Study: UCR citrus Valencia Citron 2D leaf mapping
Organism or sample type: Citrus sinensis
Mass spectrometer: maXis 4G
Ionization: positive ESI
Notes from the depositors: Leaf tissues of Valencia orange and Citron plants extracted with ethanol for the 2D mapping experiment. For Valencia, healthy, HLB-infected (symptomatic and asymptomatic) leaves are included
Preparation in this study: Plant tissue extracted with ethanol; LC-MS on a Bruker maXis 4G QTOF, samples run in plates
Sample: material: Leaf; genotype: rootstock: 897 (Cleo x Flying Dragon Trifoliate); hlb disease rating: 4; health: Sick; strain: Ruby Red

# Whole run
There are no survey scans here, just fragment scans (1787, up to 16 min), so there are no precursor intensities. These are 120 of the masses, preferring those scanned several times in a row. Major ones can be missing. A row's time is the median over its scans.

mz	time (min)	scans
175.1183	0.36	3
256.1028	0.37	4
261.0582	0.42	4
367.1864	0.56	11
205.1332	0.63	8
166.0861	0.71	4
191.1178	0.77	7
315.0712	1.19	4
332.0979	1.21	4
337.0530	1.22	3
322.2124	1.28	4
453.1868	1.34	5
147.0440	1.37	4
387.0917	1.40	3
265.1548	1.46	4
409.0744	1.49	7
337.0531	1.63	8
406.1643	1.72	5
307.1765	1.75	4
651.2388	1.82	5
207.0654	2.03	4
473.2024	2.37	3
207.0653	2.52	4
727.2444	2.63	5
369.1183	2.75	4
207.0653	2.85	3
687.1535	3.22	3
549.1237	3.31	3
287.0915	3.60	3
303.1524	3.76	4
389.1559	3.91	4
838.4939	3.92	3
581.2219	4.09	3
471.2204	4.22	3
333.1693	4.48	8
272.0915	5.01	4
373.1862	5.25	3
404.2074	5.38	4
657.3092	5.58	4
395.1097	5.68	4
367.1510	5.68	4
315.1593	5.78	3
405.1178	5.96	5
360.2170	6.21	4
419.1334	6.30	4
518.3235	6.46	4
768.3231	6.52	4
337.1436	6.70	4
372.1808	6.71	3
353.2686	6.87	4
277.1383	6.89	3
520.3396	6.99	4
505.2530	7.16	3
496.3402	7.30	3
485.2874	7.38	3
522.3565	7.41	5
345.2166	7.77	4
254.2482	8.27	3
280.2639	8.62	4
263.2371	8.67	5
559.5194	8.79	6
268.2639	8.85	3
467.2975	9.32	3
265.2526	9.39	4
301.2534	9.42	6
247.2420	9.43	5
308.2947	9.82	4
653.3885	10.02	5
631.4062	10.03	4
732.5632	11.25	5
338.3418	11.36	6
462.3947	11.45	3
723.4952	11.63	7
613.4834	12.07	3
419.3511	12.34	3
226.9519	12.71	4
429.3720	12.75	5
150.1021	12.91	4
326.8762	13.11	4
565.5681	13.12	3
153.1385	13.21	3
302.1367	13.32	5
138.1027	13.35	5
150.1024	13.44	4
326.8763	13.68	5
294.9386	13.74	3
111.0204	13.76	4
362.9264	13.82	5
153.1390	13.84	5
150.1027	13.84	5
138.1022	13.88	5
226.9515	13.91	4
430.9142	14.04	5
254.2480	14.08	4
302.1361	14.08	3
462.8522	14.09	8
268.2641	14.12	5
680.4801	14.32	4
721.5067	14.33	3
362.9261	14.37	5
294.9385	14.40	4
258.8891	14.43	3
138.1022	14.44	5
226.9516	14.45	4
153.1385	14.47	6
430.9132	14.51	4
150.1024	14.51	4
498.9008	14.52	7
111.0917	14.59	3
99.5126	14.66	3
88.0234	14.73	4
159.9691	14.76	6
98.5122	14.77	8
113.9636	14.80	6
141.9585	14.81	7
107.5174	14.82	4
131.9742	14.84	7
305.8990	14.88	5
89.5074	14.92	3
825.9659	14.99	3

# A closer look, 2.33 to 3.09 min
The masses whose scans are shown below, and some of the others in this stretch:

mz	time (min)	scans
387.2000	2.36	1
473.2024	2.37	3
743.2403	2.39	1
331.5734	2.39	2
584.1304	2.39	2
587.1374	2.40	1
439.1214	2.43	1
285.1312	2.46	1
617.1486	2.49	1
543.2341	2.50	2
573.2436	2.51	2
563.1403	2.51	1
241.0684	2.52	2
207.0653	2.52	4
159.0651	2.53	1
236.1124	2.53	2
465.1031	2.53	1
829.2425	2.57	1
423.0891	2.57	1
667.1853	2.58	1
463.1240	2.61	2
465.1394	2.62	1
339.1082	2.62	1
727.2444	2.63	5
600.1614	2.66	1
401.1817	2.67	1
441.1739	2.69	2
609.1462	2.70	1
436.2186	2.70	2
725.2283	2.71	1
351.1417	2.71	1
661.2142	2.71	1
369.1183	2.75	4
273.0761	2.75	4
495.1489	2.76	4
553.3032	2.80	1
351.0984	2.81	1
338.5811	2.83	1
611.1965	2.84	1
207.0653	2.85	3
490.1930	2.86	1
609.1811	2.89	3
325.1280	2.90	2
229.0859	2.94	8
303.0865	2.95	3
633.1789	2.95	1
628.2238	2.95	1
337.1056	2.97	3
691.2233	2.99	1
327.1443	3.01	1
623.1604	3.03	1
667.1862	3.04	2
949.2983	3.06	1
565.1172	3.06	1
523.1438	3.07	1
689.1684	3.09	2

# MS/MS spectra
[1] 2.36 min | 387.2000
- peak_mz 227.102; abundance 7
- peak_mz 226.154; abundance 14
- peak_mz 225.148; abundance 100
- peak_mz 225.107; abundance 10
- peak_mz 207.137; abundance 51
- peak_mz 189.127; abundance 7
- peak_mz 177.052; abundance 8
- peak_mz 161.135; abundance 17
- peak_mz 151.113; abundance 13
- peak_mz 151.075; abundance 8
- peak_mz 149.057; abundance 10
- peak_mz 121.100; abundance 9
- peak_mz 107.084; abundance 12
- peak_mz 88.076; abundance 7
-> Tentative composition C19H31O8+. A better scan would help confirm this.

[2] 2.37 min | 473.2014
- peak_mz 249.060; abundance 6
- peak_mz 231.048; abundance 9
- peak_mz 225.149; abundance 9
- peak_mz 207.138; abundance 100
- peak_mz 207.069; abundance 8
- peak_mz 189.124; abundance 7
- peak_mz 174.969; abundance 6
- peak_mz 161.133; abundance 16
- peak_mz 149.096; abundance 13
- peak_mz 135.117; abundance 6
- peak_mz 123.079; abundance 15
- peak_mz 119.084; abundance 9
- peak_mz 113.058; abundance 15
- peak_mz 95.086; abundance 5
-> Ion C22H33O11+, likely [M+H]+ of C22H32O11; structure open.
Assigned peaks:
95.086 C7H11+
135.117 C10H15+
149.096 C10H13O+
161.133 C12H17+
207.138 C13H19O2+
225.149 C13H21O3+
249.060 C9H13O8+

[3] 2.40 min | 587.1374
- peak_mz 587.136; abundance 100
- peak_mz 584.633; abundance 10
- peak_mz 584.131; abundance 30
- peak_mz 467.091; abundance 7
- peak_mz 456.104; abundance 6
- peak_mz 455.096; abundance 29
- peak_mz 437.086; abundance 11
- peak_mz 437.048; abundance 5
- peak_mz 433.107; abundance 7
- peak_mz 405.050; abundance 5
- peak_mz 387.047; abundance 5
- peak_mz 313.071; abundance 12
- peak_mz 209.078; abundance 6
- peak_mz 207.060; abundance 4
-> Composition C26H28NaO14+; not identified further.

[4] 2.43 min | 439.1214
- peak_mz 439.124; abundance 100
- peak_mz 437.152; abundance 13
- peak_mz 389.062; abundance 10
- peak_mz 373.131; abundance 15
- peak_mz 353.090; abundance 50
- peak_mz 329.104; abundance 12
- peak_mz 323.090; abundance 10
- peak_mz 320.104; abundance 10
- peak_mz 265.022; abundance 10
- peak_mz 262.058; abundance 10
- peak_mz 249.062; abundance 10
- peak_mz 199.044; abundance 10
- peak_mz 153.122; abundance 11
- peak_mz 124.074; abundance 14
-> Composition C18H24NaO11+; not identified further. A better scan would help confirm this.

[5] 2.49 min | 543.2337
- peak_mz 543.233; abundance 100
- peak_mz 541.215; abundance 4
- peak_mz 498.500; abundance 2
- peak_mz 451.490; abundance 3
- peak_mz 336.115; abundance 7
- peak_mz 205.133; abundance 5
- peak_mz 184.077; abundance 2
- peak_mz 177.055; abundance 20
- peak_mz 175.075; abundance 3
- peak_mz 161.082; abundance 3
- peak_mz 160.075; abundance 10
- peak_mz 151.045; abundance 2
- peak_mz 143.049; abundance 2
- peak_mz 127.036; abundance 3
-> Tentative composition C28H35N2O9+.
Assigned peaks:
143.049 C10H7O+
160.075 C10H10NO+
161.082 C7H13O4+
175.075 C11H11O2+
177.055 C10H9O3+
184.077 C12H10NO+
205.133 C12H17N2O+
543.233 C28H35N2O9+ (precursor)

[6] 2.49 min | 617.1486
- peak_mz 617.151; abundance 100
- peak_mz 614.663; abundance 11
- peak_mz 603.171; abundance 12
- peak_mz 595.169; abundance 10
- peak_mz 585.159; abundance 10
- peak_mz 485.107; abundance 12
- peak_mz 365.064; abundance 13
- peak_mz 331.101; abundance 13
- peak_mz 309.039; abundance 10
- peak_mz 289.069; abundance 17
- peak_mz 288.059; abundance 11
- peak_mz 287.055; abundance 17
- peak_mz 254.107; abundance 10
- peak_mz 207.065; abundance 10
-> Likely Veronicastroside, CC1OC(OC2C(Oc3cc(O)c4c(=O)cc(-c5ccc(O)c(O)c5)oc4c3)OC(CO)C(O)C2O)C(O)C(O)C1O or a close isomer (C27H30O15, [M+Na]+).
Assigned peaks:
207.065 C11H11O4+
287.055 C15H11O6+
289.069 C13H14NaO6+
309.039 C17H9O6+
331.101 C12H20NaO9+
365.064 C18H14NaO7+
485.107 C22H22NaO11+
617.151 C27H30NaO15+ (precursor)
Possible structures for C27H30O15 [M+Na]+ (probability):
Veronicastroside, CC1OC(OC2C(Oc3cc(O)c4c(=O)cc(-c5ccc(O)c(O)c5)oc4c3)OC(CO)C(O)C2O)C(O)C(O)C1O (21%)
Luteolin 7-rutinoside, CC1OC(OCC2OC(Oc3cc(O)c4c(=O)cc(-c5ccc(O)c(O)c5)oc4c3)C(O)C(O)C2O)C(O)C(O)C1O (15%)
Kaempferol-7-O-neohesperidoside, CC1OC(OC2C(Oc3cc(O)c4c(=O)c(O)c(-c5ccc(O)cc5)oc4c3)OC(CO)C(O)C2O)C(O)C(O)C1O (5%)
CC1OC(Oc2cc(O)c3c(=O)c(-c4ccc(O)c(O)c4)coc3c2)(C2OC(CO)C(O)C(O)C2O)C(O)C(O)C1O (4%)
CC1OC(OCC2OC(Oc3c(-c4ccc(O)c(O)c4)oc4cccc(O)c4c3=O)C(O)C(O)C2O)C(O)C(O)C1O (4%)
something else (51%)

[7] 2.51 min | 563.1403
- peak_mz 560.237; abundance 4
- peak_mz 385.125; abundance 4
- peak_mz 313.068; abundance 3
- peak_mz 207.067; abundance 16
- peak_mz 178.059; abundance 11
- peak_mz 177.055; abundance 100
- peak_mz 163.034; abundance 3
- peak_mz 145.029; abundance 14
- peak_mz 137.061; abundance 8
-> Ion C26H27O14+, likely [M+H]+ of C26H26O14; structure open. A better scan would help confirm this.
Assigned peaks:
145.029 C9H5O2+
177.055 C10H9O3+
Possible structures for C26H26O14 [M+H]+ (probability):
COc1cc(C=CC(=O)C(O)(C(=O)O)C(O)(C(=O)O)C(=O)C=Cc2cc(OC)c(O)c(OC)c2)cc(OC)c1O (8%)
COc1cc(C=CC(=O)OC(C(=O)O)C(OC(=O)C=Cc2cc(OC)c(O)c(OC)c2)C(=O)O)cc(OC)c1O (in silico) (7%)
something else (85%)

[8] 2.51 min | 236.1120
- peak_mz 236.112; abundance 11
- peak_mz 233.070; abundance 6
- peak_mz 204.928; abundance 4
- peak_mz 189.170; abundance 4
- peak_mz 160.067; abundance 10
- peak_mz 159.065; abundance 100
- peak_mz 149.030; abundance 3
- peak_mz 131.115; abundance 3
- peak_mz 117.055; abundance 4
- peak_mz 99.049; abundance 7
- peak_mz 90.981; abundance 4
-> Tentatively triacetin, CC(=O)OCC(COC(C)=O)OC(C)=O (C9H14O6, [M+NH4]+). A better scan would help confirm this.
Assigned peaks:
159.065 C7H11O4+
236.112 C9H18NO6+ (precursor)
Possible structures for C9H14O6 [M+NH4]+ (probability):
triacetin, CC(=O)OCC(COC(C)=O)OC(C)=O (56%)
something else (44%)

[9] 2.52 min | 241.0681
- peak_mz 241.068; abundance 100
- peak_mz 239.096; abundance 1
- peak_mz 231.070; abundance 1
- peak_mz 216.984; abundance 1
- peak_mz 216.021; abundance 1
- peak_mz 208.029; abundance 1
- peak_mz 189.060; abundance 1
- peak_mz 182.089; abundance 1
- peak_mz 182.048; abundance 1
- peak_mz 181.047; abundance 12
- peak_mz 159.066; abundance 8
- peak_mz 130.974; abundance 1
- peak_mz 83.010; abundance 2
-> Appears at about the same time as scan 8, and together they fit one molecule, C9H14O6, as [M+NH4]+ there and [M+Na]+ here. Tentatively triacetin, CC(=O)OCC(COC(C)=O)OC(C)=O (C9H14O6, [M+Na]+). A better scan would help confirm this.
Assigned peaks:
83.010 C2H4NaO2+
181.047 C7H10NaO4+
241.068 C9H14NaO6+ (precursor)
Possible structures for C9H14O6 [M+Na]+ (probability):
triacetin, CC(=O)OCC(COC(C)=O)OC(C)=O (53%)
dimethyl 3-acetyloxypentanedioate, COC(=O)CC(CC(=O)OC)OC(C)=O (7%)
something else (40%)

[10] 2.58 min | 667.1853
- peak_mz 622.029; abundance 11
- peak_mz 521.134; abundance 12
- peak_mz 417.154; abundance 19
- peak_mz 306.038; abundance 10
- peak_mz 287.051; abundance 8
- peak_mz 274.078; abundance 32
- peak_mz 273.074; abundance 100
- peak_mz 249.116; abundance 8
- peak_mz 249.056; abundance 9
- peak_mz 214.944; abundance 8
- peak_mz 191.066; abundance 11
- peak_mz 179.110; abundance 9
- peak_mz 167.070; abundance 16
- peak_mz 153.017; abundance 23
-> Composition C30H35O17+; not identified further. A better scan would help confirm this.

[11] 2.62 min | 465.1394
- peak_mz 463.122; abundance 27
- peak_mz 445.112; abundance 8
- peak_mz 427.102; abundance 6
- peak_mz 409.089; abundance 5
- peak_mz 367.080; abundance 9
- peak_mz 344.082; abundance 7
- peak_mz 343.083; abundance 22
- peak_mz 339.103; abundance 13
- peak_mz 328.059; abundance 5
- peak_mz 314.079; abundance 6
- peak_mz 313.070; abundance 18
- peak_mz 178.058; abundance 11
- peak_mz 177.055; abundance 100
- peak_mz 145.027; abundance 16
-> Ion C22H25O11+, likely [M+H]+ of C22H24O11; structure open.

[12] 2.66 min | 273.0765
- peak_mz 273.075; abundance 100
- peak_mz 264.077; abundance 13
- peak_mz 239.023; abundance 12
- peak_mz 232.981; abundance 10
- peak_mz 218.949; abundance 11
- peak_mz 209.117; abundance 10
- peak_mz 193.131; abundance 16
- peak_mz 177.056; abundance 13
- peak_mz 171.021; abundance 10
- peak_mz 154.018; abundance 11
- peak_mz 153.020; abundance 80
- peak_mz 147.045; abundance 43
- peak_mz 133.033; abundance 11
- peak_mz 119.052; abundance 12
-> Composition C15H13O5+; not identified further. Much of the strong signal is not assigned to this ion.

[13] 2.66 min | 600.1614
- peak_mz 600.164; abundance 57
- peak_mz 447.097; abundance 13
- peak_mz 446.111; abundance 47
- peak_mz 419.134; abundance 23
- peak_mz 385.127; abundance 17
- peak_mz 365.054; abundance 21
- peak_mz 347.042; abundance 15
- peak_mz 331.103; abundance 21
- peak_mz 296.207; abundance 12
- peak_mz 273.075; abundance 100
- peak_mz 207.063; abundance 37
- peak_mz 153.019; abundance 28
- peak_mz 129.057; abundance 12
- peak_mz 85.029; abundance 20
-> Low-mass fragments fit 85.029 C4H5O2+.

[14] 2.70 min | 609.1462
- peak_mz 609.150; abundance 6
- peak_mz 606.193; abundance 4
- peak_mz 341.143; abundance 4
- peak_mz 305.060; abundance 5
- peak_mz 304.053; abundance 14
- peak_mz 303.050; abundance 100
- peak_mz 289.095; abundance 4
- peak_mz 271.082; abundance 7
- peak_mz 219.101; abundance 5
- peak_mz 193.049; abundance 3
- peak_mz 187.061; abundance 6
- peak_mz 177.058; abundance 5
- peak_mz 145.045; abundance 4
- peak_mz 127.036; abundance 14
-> Tentatively CC(O)(CC(=O)O)CC(=O)OCC1OC(Oc2c(-c3ccc(O)c(O)c3)oc3cc(O)cc(O)c3c2=O)C(O)C(O)C1O or a related isomer (C27H28O16, [M+H]+).
Assigned peaks:
187.061 C8H11O5+
219.101 C13H15O3+
271.082 C12H15O7+
303.050 C15H11O7+
609.150 C27H29O16+ (precursor)
Possible structures for C27H28O16 [M+H]+ (probability):
CC(O)(CC(=O)O)CC(=O)OCC1OC(Oc2c(-c3ccc(O)c(O)c3)oc3cc(O)cc(O)c3c2=O)C(O)C(O)C1O (35%)
something else (65%)

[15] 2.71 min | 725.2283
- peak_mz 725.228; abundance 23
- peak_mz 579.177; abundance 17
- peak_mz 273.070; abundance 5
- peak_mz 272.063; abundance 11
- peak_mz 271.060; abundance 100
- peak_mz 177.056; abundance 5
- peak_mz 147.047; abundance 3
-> Likely Ligustroflavone, CC1OC(OCC2OC(Oc3cc(O)c4c(=O)cc(-c5ccc(O)cc5)oc4c3)C(OC3OC(C)C(O)C(O)C3O)C(O)C2O)C(O)C(O)C1O or a close isomer (C33H40O18, [M+H]+). Class: Flavonoids.
Assigned peaks:
271.060 C15H11O5+
725.228 C33H41O18+ (precursor)
Possible structures for C33H40O18 [M+H]+ (probability):
Ligustroflavone, CC1OC(OCC2OC(Oc3cc(O)c4c(=O)cc(-c5ccc(O)cc5)oc4c3)C(OC3OC(C)C(O)C(O)C3O)C(O)C2O)C(O)C(O)C1O (18%)
something else (82%)

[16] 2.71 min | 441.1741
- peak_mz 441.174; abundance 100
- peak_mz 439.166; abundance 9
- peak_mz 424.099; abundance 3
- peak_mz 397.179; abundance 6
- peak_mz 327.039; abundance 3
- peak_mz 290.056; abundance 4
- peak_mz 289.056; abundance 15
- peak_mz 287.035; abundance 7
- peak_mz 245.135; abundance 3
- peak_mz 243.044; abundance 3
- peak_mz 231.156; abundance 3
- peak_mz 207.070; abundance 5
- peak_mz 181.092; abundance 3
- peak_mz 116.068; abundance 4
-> Tentative composition C19H30NaO10+. A better scan would help confirm this.

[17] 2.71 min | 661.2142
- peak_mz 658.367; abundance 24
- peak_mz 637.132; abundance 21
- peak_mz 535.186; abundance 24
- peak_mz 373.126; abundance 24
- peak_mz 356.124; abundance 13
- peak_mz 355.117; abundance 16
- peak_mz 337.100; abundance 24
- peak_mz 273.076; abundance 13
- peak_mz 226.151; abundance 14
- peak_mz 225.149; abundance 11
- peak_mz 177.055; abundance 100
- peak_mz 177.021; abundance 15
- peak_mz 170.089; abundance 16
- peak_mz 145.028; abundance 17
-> Composition C32H37O15+; not identified further. A better scan would help confirm this.

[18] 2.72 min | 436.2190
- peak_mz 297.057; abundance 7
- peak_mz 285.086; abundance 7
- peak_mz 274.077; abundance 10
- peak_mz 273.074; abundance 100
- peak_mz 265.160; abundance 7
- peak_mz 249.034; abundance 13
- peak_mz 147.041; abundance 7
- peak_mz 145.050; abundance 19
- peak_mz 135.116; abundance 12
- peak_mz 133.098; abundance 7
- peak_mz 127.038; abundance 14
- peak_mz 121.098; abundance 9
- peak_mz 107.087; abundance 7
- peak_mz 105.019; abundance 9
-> Composition C19H34NO10+; not identified further. A better scan would help confirm this. Much of the strong signal is not assigned to this ion.

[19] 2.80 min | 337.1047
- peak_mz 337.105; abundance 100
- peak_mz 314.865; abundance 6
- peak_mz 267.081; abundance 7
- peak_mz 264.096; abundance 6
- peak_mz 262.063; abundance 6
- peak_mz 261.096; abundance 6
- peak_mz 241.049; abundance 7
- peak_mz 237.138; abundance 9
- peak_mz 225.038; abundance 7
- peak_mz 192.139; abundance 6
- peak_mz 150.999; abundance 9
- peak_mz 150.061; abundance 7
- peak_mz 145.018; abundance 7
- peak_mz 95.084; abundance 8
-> Tentative composition C18H18NaO5+. A better scan would help confirm this.

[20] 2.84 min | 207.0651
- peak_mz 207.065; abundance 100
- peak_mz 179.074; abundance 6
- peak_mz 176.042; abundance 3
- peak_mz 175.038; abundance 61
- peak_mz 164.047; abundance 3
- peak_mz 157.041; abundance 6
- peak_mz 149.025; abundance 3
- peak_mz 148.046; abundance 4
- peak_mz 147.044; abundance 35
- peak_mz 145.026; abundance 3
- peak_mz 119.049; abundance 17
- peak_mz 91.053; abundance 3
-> Composition C11H11O4+; not identified further. A better scan would help confirm this.
Assigned peaks:
119.049 C8H7O+
147.044 C9H7O2+
175.038 C10H7O3+
207.065 C11H11O4+ (precursor)

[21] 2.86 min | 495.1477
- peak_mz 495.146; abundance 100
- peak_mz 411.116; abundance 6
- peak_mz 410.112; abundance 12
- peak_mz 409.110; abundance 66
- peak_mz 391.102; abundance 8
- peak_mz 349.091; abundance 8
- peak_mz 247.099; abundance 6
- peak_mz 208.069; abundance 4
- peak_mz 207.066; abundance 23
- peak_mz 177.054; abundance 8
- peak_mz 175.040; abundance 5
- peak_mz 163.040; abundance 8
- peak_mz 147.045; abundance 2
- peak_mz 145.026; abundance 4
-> Tentatively COc1cc(C=CC(=O)OCC2OC(OC(C)(C)C(=O)O)C(O)C(O)C2O)cc(OC)c1O or a related isomer (C21H28O12, [M+Na]+). Class: Cinnamic acids and derivatives.
Assigned peaks:
145.026 C7H6NaO2+
175.040 C10H7O3+
177.054 C10H9O3+
207.066 C11H11O4+
349.091 C17H17O8+
391.102 C19H19O9+
409.110 C17H22NaO10+
495.146 C21H28NaO12+ (precursor)

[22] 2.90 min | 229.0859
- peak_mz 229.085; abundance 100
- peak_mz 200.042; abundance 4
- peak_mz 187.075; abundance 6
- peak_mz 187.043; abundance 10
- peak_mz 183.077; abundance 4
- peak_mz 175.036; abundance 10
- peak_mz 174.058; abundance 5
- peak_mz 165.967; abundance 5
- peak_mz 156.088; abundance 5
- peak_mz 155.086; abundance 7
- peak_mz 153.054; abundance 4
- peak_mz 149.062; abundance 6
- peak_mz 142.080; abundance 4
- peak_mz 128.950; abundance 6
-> Composition C14H13O3+; not identified further.

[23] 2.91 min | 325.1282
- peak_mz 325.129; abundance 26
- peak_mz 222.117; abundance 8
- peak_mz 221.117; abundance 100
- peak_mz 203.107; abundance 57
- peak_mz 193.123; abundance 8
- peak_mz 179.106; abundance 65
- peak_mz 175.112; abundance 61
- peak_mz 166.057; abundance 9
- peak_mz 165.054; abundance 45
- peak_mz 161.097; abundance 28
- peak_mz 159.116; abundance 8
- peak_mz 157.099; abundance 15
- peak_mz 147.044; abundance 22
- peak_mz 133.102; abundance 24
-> Ion C16H21O7+, likely [M+H]+ of C16H20O7; structure open.
Assigned peaks:
133.102 C10H13+
147.044 C9H7O2+
159.116 C12H15+
161.097 C11H13O+
165.054 C9H9O3+
175.112 C12H15O+
179.106 C11H15O2+
193.123 C12H17O2+
203.107 C13H15O2+
221.117 C13H17O3+
325.129 C16H21O7+ (precursor)

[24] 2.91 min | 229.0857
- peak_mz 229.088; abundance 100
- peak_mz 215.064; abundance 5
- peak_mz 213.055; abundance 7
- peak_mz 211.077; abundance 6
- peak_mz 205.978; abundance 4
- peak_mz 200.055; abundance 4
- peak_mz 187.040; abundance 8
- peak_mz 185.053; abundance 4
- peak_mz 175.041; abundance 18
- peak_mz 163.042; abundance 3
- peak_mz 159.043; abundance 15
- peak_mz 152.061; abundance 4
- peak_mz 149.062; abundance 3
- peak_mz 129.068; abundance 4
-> Unknown.

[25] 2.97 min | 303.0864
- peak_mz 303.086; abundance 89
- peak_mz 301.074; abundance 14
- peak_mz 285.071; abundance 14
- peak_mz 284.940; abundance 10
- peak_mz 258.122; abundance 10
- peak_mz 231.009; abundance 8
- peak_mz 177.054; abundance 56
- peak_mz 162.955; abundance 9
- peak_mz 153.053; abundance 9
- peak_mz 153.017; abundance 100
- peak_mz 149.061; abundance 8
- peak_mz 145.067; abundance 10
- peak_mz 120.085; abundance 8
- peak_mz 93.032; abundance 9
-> Ion C16H15O6+, likely [M+H]+ of C16H14O6; structure open.

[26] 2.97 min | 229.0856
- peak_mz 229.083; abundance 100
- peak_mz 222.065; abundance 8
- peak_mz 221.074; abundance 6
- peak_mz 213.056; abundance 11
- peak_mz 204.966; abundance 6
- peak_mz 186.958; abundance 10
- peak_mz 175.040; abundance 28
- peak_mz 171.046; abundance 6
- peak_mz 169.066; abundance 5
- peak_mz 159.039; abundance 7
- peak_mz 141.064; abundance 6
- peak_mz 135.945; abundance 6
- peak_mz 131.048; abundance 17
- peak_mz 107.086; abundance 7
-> Losses from the precursor: C2H4O2 to 169.066. Low-mass fragments fit 107.086 C8H11+.

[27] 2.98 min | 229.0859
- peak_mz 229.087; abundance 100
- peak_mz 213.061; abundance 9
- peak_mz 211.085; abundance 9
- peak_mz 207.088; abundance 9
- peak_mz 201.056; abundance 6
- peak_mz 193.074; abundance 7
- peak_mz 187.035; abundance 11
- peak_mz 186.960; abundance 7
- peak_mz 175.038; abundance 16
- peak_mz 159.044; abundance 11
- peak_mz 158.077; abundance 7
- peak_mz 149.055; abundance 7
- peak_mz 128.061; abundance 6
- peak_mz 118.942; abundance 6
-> Composition C14H13O3+; not identified further.

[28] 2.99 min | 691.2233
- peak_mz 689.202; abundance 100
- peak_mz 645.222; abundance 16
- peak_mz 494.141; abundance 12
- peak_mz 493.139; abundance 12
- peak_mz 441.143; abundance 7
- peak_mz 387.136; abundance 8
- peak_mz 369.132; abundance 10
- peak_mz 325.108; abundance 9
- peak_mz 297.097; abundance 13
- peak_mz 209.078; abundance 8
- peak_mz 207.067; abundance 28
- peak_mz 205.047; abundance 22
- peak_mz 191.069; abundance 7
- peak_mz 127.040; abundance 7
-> Tentative composition C31H40NaO16+. A better scan would help confirm this.

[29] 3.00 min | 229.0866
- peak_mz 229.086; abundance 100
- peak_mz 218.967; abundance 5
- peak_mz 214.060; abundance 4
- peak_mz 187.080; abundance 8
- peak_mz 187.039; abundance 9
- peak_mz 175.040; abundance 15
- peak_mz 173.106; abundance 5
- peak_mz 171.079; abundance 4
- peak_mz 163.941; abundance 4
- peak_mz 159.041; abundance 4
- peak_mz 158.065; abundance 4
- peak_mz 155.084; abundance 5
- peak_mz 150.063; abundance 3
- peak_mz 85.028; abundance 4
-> Tentative composition C14H13O3+.

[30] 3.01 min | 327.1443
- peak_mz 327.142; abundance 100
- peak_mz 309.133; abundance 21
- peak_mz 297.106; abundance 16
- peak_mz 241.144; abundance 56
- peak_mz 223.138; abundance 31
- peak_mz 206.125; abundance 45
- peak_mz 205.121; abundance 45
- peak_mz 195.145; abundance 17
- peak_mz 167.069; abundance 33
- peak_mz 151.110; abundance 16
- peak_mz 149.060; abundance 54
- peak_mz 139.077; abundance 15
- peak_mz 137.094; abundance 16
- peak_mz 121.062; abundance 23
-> Losses from the precursor: H2O to 309.133, C3H2O3 to 241.144.

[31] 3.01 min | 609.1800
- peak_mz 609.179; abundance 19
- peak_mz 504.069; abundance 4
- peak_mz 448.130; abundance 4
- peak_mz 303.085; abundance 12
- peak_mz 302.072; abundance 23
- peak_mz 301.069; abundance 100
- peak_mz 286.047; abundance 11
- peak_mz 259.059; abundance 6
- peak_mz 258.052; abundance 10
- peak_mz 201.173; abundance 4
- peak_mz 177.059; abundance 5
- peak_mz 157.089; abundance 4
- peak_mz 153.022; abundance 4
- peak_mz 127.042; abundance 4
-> Composition C28H33O15+; not identified further.

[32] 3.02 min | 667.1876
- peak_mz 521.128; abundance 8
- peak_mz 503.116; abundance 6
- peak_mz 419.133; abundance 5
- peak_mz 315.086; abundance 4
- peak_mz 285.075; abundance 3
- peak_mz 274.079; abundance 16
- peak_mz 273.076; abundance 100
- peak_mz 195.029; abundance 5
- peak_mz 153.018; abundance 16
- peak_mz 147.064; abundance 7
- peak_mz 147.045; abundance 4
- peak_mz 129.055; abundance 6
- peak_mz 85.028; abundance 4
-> Tentatively 6''-O-Malonylnaringin, CC1OC(OC2C(Oc3cc(O)c4c(c3)OC(c3ccc(O)cc3)CC4=O)OC(COC(=O)CC(=O)O)C(O)C2O)C(O)C(O)C1O or a related isomer (C30H34O17, [M+H]+). Class: Flavonoids.
Assigned peaks:
129.055 C6H9O3+
147.045 C9H7O2+
153.018 C7H5O4+
195.029 C9H7O5+
273.076 C15H13O5+
315.086 C17H15O6+
419.133 C21H23O9+
521.128 C24H25O13+
Possible structures for C30H34O17 [M+H]+ (probability):
6''-O-Malonylnaringin, CC1OC(OC2C(Oc3cc(O)c4c(c3)OC(c3ccc(O)cc3)CC4=O)OC(COC(=O)CC(=O)O)C(O)C2O)C(O)C(O)C1O (34%)
something else (66%)

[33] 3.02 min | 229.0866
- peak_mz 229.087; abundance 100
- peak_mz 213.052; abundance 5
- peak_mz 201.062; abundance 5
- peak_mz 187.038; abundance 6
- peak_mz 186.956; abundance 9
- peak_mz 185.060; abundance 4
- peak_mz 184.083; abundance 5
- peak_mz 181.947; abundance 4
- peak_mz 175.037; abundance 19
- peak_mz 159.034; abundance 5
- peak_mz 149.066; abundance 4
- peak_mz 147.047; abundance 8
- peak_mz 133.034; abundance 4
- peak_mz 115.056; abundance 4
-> Composition C14H13O3+; not identified further. A better scan would help confirm this.

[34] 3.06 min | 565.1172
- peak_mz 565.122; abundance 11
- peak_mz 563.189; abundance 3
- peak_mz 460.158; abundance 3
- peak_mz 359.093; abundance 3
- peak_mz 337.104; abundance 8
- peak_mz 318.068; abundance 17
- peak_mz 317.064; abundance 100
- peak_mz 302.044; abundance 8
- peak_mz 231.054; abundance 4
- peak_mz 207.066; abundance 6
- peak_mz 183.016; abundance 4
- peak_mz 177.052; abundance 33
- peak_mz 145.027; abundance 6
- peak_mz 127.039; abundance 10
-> Composition C25H25O15+; not identified further.

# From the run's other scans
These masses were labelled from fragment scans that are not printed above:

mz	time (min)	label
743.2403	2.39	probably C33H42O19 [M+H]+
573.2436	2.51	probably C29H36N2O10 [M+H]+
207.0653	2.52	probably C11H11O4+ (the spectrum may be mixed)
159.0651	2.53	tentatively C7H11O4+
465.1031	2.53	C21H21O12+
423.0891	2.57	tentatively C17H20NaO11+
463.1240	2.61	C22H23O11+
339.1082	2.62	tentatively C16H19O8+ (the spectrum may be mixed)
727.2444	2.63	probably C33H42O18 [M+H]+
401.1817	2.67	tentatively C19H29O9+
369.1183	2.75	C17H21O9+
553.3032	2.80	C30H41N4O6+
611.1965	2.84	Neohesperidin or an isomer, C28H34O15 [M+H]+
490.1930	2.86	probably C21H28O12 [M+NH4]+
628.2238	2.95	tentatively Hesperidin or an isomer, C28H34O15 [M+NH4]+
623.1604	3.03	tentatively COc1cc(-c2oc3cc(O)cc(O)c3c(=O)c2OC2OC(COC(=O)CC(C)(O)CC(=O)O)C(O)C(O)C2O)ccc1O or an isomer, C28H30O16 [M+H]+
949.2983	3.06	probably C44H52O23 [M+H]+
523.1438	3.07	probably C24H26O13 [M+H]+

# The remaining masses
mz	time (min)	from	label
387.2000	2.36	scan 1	tentatively C19H31O8+
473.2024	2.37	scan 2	probably C22H32O11 [M+H]+
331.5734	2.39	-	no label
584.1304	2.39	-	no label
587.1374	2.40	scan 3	probably C26H28NaO14+
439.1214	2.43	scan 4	probably C18H24NaO11+
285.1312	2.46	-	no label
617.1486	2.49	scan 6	likely Veronicastroside or an isomer, C27H30O15 [M+Na]+
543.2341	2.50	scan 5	tentatively C28H35N2O9+
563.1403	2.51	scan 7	probably C26H26O14 [M+H]+
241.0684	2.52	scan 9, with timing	probably [M+Na]+ of the molecule that gives 236.1124 (tentatively triacetin)
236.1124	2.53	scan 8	tentatively triacetin, C9H14O6 [M+NH4]+
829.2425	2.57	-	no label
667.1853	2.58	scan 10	probably C30H35O17+
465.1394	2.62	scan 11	probably C22H24O11 [M+H]+
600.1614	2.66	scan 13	no label
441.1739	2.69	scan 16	tentatively C19H30NaO10+
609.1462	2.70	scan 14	tentatively CC(O)(CC(=O)O)CC(=O)OCC1OC(Oc2c(-c3ccc(O)c(O)c3)oc3cc(O)cc(O)c3c2=O)C(O)C(O)C1O or an isomer, C27H28O16 [M+H]+
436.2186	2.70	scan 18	probably C19H34NO10+ (the spectrum may be mixed)
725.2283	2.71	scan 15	likely Ligustroflavone or an isomer, C33H40O18 [M+H]+
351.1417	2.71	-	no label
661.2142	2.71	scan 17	probably C32H37O15+
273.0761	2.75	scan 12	probably C15H13O5+ (the spectrum may be mixed)
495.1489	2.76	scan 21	tentatively COc1cc(C=CC(=O)OCC2OC(OC(C)(C)C(=O)O)C(O)C(O)C2O)cc(OC)c1O or an isomer, C21H28O12 [M+Na]+
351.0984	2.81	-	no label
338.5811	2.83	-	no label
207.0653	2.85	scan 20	probably C11H11O4+
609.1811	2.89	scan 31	probably C28H33O15+
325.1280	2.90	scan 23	probably C16H20O7 [M+H]+
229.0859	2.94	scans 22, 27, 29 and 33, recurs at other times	probably C14H13O3+ (perhaps background, or a peak's tail)
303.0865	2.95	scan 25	probably C16H14O6 [M+H]+
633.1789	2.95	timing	probably [M+Na]+ of the molecule that gives 628.2238 (tentatively Hesperidin or an isomer)
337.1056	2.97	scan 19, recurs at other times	tentatively C18H18NaO5+ (perhaps background, or a peak's tail)
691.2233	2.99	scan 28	tentatively C31H40NaO16+
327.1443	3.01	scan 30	no label
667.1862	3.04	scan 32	tentatively 6''-O-Malonylnaringin or an isomer, C30H34O17 [M+H]+
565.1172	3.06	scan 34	probably C25H25O15+
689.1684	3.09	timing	probably [M+Na]+ of the molecule that gives 667.1862 (tentatively 6''-O-Malonylnaringin or an isomer)

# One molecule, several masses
- At 2.53 min, 2 masses probably come from one molecule, tentatively triacetin (C9H14O6): 236.1124 [M+NH4]+ and 241.0684 [M+Na]+.
- At 2.95 min, 2 masses probably come from one molecule, tentatively Hesperidin or an isomer (C28H34O15): 628.2238 [M+NH4]+ and 633.1789 [M+Na]+.
- At 3.04 min, 2 masses probably come from one molecule, tentatively 6''-O-Malonylnaringin or an isomer (C30H34O17): 667.1862 [M+H]+ and 689.1684 [M+Na]+.